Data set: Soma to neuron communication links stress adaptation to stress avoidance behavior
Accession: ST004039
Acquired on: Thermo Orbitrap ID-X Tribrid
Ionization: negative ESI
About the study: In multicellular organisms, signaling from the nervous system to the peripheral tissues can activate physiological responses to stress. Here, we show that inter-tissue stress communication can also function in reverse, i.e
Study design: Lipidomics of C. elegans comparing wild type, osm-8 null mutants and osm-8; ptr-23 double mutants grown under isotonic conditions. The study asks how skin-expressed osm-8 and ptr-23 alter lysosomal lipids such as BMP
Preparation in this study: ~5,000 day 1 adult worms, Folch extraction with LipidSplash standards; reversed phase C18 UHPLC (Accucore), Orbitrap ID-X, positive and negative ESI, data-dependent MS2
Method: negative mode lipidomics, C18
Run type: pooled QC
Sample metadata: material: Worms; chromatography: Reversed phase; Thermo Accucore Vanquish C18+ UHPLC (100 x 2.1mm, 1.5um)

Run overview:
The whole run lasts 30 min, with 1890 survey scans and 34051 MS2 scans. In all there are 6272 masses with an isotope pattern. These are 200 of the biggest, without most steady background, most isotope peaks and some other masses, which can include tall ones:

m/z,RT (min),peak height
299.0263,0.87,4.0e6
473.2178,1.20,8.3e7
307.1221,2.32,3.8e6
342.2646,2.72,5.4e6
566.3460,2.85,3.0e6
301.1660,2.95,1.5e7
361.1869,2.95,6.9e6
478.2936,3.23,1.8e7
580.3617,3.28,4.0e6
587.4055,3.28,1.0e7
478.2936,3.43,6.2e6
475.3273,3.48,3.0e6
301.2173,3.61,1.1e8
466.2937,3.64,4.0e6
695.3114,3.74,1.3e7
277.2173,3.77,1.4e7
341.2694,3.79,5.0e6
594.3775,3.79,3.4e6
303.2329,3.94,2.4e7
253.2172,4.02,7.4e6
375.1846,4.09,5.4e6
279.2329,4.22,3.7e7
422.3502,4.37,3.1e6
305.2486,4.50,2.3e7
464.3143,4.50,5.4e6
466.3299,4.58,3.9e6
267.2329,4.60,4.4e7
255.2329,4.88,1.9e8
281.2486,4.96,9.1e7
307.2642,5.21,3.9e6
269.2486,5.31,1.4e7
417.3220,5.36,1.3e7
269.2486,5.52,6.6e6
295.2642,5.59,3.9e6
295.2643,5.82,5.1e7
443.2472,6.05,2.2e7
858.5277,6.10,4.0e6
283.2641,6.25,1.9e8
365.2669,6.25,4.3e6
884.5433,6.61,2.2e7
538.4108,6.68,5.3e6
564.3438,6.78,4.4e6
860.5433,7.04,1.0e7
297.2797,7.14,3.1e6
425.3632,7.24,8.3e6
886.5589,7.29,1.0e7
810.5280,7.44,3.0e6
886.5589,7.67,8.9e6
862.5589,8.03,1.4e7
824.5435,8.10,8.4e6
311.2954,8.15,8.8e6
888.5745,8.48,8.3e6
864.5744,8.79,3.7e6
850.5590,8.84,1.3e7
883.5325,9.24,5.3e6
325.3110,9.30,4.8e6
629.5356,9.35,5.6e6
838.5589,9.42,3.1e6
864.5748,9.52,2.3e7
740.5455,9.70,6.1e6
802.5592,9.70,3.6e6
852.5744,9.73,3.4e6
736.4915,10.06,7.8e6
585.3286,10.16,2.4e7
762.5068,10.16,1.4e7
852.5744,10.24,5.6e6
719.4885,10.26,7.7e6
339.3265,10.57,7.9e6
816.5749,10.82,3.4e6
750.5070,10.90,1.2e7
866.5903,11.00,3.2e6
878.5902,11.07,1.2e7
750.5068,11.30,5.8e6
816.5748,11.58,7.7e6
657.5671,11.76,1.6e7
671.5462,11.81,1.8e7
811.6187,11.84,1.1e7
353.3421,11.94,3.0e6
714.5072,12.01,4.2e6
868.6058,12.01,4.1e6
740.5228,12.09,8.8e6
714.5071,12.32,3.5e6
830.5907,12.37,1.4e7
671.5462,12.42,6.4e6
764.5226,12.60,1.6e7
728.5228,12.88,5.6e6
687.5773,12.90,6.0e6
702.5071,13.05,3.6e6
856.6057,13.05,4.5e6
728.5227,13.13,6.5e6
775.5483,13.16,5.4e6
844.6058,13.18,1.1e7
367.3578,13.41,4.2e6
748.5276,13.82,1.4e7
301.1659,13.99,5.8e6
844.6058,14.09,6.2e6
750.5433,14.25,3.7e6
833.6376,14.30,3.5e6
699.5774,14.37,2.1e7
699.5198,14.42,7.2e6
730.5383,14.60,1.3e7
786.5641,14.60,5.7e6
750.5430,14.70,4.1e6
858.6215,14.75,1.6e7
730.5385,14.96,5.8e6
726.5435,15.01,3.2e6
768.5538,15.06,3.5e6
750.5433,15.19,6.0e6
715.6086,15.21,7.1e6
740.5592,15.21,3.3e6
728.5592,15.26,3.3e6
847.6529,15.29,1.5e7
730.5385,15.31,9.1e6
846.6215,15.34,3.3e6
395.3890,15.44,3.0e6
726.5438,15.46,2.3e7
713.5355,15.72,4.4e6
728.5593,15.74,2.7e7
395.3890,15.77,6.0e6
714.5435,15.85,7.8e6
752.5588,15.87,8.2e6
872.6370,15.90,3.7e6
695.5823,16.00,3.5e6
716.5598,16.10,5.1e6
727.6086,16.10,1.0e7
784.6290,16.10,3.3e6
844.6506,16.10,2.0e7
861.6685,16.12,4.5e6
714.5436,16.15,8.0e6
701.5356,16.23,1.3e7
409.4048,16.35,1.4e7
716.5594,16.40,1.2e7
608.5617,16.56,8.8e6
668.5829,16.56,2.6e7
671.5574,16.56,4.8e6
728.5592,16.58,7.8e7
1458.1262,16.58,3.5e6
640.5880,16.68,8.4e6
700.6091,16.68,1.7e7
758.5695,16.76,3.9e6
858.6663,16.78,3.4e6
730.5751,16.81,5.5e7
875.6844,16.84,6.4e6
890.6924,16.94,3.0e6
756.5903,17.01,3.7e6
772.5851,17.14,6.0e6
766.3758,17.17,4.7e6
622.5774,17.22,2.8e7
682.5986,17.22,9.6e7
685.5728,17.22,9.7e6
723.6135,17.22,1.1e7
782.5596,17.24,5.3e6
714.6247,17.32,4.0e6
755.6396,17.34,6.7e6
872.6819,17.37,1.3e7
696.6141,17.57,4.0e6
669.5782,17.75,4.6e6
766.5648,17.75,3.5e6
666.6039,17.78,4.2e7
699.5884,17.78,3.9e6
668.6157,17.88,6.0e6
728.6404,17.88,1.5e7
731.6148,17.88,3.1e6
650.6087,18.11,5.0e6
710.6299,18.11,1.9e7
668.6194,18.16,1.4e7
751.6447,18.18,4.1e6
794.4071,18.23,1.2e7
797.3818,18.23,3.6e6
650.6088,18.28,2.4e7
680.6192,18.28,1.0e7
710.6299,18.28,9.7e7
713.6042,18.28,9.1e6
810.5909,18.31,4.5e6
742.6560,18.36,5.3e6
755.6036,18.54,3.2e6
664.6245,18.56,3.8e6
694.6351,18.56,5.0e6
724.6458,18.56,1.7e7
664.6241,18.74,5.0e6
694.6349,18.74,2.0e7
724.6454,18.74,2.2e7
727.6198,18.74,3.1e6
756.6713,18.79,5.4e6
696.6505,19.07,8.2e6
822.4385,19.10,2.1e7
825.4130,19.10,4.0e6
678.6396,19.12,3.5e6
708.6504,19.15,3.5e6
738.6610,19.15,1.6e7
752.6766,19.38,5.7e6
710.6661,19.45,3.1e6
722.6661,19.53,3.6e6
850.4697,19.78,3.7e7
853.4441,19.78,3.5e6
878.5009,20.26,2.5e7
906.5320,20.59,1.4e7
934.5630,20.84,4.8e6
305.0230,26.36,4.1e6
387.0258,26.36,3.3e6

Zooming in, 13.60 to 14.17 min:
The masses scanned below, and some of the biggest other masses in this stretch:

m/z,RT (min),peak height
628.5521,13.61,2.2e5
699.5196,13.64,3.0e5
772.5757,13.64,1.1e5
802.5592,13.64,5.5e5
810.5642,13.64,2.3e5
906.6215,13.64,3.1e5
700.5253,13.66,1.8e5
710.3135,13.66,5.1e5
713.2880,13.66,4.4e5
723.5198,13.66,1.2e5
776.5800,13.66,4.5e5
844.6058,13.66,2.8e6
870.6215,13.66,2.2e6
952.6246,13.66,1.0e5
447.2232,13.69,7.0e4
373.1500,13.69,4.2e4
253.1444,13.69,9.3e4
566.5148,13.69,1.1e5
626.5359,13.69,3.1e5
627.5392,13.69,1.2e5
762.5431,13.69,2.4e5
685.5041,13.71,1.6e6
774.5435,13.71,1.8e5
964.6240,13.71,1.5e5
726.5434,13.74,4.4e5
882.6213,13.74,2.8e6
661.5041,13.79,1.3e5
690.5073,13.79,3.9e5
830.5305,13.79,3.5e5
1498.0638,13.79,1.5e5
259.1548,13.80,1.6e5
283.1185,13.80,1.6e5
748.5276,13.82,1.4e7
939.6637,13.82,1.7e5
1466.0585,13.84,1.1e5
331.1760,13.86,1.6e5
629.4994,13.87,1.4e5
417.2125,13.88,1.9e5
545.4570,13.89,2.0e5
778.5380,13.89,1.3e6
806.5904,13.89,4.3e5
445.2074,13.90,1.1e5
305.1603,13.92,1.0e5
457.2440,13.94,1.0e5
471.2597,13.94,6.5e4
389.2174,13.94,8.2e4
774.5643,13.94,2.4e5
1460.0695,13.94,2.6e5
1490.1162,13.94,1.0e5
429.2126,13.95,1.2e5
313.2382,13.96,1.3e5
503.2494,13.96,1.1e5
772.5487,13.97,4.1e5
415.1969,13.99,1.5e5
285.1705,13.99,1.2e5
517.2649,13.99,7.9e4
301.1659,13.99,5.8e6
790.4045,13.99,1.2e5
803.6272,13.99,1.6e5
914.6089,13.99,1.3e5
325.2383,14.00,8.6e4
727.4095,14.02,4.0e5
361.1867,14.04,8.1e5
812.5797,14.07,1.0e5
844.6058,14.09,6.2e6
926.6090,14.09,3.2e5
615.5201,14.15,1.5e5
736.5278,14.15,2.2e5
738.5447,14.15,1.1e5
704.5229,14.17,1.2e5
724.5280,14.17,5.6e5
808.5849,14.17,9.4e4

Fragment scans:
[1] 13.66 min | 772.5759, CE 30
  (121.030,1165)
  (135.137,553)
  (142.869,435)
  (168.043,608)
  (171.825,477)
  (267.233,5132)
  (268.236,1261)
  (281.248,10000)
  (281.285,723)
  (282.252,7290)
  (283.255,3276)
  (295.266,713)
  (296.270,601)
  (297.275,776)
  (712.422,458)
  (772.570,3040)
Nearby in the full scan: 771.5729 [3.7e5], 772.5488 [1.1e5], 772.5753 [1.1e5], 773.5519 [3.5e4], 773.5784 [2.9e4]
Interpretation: Probably PE 38:2, C43H82NO8P, as [M-H]-. The selected precursor is its M+2 isotope peak. (p = 0.87) The spectrum may be mixed.

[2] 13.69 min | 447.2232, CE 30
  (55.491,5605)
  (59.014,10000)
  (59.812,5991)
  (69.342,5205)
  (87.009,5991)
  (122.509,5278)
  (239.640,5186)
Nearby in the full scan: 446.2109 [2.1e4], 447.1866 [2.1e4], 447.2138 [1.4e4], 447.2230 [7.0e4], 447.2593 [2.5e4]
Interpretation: Best ion formula, uncertain: C21H35O10-. Much of the strong signal is not assigned to this ion. The spectrum may be mixed.

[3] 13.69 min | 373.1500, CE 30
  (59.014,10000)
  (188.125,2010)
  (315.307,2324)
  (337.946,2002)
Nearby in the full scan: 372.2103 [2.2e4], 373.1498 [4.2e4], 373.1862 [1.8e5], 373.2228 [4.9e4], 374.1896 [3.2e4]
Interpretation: Best ion formula, uncertain: C17H25O9-. (p = 0.72) The spectrum may be mixed.
Peaks: 59.014: C2H3O2-

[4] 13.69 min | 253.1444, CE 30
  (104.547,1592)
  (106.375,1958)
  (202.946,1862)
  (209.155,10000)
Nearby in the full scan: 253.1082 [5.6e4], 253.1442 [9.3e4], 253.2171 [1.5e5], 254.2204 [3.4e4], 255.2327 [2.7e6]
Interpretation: Ion C14H21O4-, likely [M-H]- of C14H22O4; structure open. This scan alone may not settle the call. (p = 0.75) The spectrum may be mixed.
Ranked candidates for C14H22O4 [M-H]-: C=C1C(=O)OC(CCCCCCCC)C1C(=O)O, p=0.23 | 4-methyl-2-octyl-5-oxo-2H-furan-3-carboxylic acid, CCCCCCCCC1OC(=O)C(C)=C1C(=O)O, p=0.04 | none of these, p=0.73
Peaks: 209.155: C13H21O2- loss of CO2

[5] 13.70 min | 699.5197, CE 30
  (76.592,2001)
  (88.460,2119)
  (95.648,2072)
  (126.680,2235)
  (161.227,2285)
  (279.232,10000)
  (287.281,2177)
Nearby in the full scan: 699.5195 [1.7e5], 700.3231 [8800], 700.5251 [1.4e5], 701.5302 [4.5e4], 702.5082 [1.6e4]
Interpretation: Best ion formula, uncertain: C43H71O7-. This scan alone may not settle the call. Much of the strong signal is not assigned to this ion.

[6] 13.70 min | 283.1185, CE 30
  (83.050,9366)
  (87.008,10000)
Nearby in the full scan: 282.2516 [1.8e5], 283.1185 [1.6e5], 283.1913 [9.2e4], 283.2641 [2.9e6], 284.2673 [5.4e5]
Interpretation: Best ion formula, uncertain: C14H19O6-. This scan alone may not settle the call. (p = 0.85) The spectrum may be mixed.
Peaks: 83.050: C5H7O- | 87.008: C3H3O3- loss of C11H16O3

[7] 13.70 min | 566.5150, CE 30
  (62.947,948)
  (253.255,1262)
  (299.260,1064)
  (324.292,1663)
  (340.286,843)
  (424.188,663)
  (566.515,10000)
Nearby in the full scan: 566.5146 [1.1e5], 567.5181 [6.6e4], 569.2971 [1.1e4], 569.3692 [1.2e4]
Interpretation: Composition C35H68NO4-; not identified further.

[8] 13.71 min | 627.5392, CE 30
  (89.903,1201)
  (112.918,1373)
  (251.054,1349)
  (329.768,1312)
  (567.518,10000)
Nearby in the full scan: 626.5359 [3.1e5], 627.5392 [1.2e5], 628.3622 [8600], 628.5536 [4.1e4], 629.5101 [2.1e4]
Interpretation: Likely inorganic or metal-containing ion. (p = 0.65)

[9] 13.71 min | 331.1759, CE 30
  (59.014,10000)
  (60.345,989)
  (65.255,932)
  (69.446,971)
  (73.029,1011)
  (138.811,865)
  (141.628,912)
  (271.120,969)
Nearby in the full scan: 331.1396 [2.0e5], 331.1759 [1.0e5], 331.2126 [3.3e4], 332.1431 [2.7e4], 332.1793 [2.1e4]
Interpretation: Composition C16H27O7-; not identified further. This scan alone may not settle the call. (p = 0.96) The spectrum may be mixed.
Peaks: 59.014: C2H3O2- | 73.029: C3H5O2-

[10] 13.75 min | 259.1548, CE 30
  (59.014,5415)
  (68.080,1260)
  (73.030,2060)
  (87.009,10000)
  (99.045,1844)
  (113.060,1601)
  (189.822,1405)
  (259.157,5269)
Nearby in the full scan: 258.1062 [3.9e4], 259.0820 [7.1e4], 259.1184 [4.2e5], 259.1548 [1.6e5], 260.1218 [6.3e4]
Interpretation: Formula candidates: C13H23O5- 0.95. If right, neutral C13H24O5, [M-H]-. Assuming C13H23O5-: fragment formulas: 113.060 C6H9O2-, 99.045 C5H7O2-, 87.009 C3H3O3-, 73.030 C3H5O2-, 59.014 C2H3O2-. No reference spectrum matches. The spectrum may be mixed.

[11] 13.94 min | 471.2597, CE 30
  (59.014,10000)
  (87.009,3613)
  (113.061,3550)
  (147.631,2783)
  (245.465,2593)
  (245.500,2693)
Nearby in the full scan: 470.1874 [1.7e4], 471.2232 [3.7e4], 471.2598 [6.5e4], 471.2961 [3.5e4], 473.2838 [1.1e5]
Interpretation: Best ion formula, uncertain: C24H39O9-. This ion alone may not settle the call. (p = 0.69) The spectrum may be mixed.
Peaks: 59.014: C2H3O2- | 87.009: C3H3O3- | 113.061: C6H9O2-

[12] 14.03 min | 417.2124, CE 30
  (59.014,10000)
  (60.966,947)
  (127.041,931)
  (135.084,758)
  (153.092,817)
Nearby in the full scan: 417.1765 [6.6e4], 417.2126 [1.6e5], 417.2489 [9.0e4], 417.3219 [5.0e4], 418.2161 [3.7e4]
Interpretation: Best ion formula, uncertain: C20H33O9-. (p = 0.89) The spectrum may be mixed.
Peaks: 59.014: C2H3O2- | 127.041: C6H7O3- | 153.092: C9H13O2-

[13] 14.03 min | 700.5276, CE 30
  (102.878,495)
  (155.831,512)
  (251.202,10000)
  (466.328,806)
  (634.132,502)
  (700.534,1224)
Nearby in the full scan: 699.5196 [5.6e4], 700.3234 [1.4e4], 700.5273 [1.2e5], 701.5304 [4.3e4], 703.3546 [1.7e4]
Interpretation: Tentatively the lipid PE O-34:2 (C39H76NO7P, [M-H]-). (p = 0.64).
Peaks: 251.202: C16H27O2- | 700.534: C39H75NO7P- (precursor)

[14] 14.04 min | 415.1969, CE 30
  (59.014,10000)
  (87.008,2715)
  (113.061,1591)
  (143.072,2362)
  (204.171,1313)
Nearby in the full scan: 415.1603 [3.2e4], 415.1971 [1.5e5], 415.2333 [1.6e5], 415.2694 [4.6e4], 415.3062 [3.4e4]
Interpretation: Best ion formula, uncertain: C20H31O9-. (p = 0.71) The spectrum may be mixed.
Peaks: 59.014: C2H3O2- | 87.008: C3H3O3- | 113.061: C6H9O2- | 143.072: C7H11O3-

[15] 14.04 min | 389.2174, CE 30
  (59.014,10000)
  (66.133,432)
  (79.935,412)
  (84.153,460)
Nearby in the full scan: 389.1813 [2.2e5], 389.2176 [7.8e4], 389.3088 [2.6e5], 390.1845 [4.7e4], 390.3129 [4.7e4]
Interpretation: Composition C19H33O8-; not identified further. This scan alone may not settle the call. (p = 0.93) The spectrum may be mixed.
Peaks: 59.014: C2H3O2-

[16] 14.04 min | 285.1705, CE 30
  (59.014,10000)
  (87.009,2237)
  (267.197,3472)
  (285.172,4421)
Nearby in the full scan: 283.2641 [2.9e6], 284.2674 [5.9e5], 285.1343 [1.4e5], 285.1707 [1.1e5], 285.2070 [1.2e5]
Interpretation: Best ion formula, uncertain: C15H25O5-. (p = 0.62) The spectrum may be mixed.
Peaks: 59.014: C2H3O2- | 87.009: C3H3O3- loss of C12H22O2 | 285.172: C15H25O5- (precursor)

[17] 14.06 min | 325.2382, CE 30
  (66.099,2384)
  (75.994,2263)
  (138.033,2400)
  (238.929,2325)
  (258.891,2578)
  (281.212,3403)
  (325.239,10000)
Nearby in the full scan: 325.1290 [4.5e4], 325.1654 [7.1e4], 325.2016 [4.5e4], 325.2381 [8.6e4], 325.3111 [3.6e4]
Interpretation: Best ion formula, uncertain: C19H33O4-. This scan alone may not settle the call. The spectrum may be mixed.

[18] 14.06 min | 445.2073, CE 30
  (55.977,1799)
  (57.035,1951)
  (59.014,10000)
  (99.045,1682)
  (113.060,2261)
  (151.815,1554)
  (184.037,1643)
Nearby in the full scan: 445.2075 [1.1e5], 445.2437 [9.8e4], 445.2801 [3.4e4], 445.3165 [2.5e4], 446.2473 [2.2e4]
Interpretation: Best ion formula, uncertain: C21H33O10-. (p = 0.62) The spectrum may be mixed.
Peaks: 57.035: C3H5O- | 59.014: C2H3O2- | 99.045: C5H7O2- | 113.060: C6H9O2- | 184.037: C8H8O5-•

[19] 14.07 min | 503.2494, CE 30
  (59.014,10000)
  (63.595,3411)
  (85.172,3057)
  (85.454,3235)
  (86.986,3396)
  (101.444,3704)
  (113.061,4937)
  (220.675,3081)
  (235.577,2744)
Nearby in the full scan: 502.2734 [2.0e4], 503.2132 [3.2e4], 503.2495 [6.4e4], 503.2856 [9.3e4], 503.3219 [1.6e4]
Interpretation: Best ion formula, uncertain: C24H39O11-. This ion alone may not settle the call. Much of the strong signal is not assigned to this ion. The spectrum may be mixed.

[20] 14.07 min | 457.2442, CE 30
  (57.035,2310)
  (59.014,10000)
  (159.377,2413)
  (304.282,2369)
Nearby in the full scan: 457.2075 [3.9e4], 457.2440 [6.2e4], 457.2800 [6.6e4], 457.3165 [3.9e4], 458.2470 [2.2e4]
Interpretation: Best ion formula, uncertain: C23H37O9-. This scan alone may not settle the call. (p = 0.85) The spectrum may be mixed.
Peaks: 57.035: C3H5O- | 59.014: C2H3O2-

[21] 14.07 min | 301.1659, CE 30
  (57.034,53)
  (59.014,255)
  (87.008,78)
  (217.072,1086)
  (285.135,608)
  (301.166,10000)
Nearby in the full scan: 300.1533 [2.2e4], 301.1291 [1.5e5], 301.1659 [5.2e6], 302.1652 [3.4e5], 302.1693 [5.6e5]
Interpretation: Composition C15H25O6-; not identified further. This scan alone may not settle the call. (p = 0.98).
Peaks: 57.034: C3H5O- | 59.014: C2H3O2- | 87.008: C3H3O3- | 217.072: C9H13O6- loss of C6H12 | 285.135: C14H21O6- loss of CH4 | 301.166: C15H25O6- (precursor)

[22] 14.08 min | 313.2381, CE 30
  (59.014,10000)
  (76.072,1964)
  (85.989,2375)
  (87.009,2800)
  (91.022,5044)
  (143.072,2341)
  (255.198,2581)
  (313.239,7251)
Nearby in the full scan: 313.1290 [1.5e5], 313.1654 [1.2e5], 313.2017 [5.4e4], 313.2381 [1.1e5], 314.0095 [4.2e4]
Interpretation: Composition C18H33O4-; not identified further. This scan alone may not settle the call. The spectrum may be mixed.

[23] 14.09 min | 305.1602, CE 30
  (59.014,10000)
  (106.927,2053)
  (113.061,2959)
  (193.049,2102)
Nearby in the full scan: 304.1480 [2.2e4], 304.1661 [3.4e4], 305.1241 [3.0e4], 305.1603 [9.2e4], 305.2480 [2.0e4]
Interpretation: Best ion formula, uncertain: C14H25O7-. (p = 0.64).
Peaks: 59.014: C2H3O2- | 113.061: C6H9O2- loss of C8H16O5

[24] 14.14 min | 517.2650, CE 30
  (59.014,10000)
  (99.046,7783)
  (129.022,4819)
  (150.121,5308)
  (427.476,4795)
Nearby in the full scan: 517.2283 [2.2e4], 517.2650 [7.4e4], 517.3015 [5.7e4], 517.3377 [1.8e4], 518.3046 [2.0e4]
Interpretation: Best ion formula, uncertain: C25H41O11-. (p = 0.64) The spectrum may be mixed.
Peaks: 59.014: C2H3O2- | 99.046: C5H7O2-

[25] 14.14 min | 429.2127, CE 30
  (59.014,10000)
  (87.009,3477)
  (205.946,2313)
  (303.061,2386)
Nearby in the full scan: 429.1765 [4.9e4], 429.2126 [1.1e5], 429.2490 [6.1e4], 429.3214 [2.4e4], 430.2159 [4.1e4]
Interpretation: Best ion formula, uncertain: C21H33O9-. This scan alone may not settle the call. (p = 0.87) The spectrum may be mixed.
Peaks: 59.014: C2H3O2- | 87.009: C3H3O3-

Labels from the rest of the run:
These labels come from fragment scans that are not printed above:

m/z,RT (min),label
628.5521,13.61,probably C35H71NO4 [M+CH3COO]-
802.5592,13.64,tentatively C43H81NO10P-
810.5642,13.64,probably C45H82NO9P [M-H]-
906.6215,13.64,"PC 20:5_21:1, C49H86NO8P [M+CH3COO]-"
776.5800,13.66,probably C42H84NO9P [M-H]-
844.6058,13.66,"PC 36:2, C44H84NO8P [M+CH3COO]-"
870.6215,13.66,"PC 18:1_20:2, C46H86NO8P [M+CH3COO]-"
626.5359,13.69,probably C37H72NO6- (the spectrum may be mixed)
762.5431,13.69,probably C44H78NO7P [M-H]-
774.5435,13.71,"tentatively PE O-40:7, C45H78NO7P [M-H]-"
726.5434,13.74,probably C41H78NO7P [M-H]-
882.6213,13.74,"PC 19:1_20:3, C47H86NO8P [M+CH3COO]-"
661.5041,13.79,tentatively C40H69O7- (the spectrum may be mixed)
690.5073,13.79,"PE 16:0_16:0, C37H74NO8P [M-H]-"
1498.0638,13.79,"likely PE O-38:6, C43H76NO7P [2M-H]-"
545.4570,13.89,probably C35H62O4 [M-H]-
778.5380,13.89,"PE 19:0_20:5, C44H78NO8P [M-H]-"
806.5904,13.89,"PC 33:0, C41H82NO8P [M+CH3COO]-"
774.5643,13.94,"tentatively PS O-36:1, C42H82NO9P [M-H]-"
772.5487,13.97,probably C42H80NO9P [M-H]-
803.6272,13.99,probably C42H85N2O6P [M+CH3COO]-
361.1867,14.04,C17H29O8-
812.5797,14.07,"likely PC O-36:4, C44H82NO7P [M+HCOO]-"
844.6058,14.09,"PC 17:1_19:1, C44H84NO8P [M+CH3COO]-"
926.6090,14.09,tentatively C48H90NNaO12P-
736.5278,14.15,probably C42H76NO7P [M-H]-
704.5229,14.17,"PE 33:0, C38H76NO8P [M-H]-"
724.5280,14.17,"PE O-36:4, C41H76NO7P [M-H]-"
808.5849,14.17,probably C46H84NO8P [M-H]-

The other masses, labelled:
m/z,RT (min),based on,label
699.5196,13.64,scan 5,tentatively C43H71O7- (the spectrum may be mixed)
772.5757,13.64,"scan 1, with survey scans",probably an isotope peak of 770.5695
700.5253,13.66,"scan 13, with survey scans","probably an isotope peak of 699.5196, and not the ion that its scan alone suggests"
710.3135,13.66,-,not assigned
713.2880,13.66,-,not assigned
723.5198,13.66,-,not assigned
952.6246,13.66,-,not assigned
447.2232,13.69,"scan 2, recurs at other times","tentatively C21H35O10- (the spectrum may be mixed) (perhaps background, or a peak's tail)"
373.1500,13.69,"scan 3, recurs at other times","tentatively C17H25O9- (the spectrum may be mixed) (perhaps background, or a peak's tail)"
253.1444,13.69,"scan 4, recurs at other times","probably C14H22O4 [M-H]- (the spectrum may be mixed) (perhaps background, or a peak's tail)"
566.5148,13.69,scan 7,probably C35H68NO4-
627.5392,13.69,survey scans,probably an isotope peak of 626.5359
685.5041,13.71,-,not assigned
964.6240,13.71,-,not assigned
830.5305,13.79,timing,probably [M-H+CH3COONa]- of the molecule that gives 1498.0638 (likely PE O-38:6)
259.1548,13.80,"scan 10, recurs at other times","not assigned (perhaps background, or a peak's tail)"
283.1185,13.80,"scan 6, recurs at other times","tentatively C14H19O6- (the spectrum may be mixed) (perhaps background, or a peak's tail)"
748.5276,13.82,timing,probably [M-H]- of the molecule that gives 1498.0638 (likely PE O-38:6)
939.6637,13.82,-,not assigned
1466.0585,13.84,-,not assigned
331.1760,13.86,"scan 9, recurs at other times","probably C16H27O7- (the spectrum may be mixed) (perhaps background, or a peak's tail)"
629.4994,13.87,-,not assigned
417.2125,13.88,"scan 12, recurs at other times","tentatively C20H33O9- (the spectrum may be mixed) (perhaps background, or a peak's tail)"
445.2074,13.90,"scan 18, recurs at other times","tentatively C21H33O10- (the spectrum may be mixed) (perhaps background, or a peak's tail)"
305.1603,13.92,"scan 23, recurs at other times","tentatively C14H25O7- (perhaps background, or a peak's tail)"
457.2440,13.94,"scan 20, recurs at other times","tentatively C23H37O9- (the spectrum may be mixed) (perhaps background, or a peak's tail)"
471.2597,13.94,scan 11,tentatively C24H39O9- (the spectrum may be mixed)
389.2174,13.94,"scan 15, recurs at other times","probably C19H33O8- (the spectrum may be mixed) (perhaps background, or a peak's tail)"
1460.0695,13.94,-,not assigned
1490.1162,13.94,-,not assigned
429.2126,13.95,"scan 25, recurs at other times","tentatively C21H33O9- (the spectrum may be mixed) (perhaps background, or a peak's tail)"
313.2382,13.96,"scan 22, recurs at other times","probably C18H33O4- (the spectrum may be mixed) (perhaps background, or a peak's tail)"
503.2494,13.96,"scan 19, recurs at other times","tentatively C24H39O11- (the spectrum may be mixed) (perhaps background, or a peak's tail)"
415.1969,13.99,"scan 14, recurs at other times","tentatively C20H31O9- (the spectrum may be mixed) (perhaps background, or a peak's tail)"
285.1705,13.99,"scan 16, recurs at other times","tentatively C15H25O5- (the spectrum may be mixed) (perhaps background, or a peak's tail)"
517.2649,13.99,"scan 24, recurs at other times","tentatively C25H41O11- (the spectrum may be mixed) (perhaps background, or a peak's tail)"
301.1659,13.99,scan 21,probably C15H25O6-
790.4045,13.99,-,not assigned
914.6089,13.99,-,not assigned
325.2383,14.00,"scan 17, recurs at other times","tentatively C19H33O4- (the spectrum may be mixed) (perhaps background, or a peak's tail)"
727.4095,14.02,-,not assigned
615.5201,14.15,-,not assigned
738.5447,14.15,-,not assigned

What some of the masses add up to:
- At 13.79 min, 3 masses probably come from one molecule, likely PE O-38:6 (C43H76NO7P): 1498.0638 [2M-H]-, 748.5276 [M-H]- and 830.5305 [M-H+CH3COONa]-.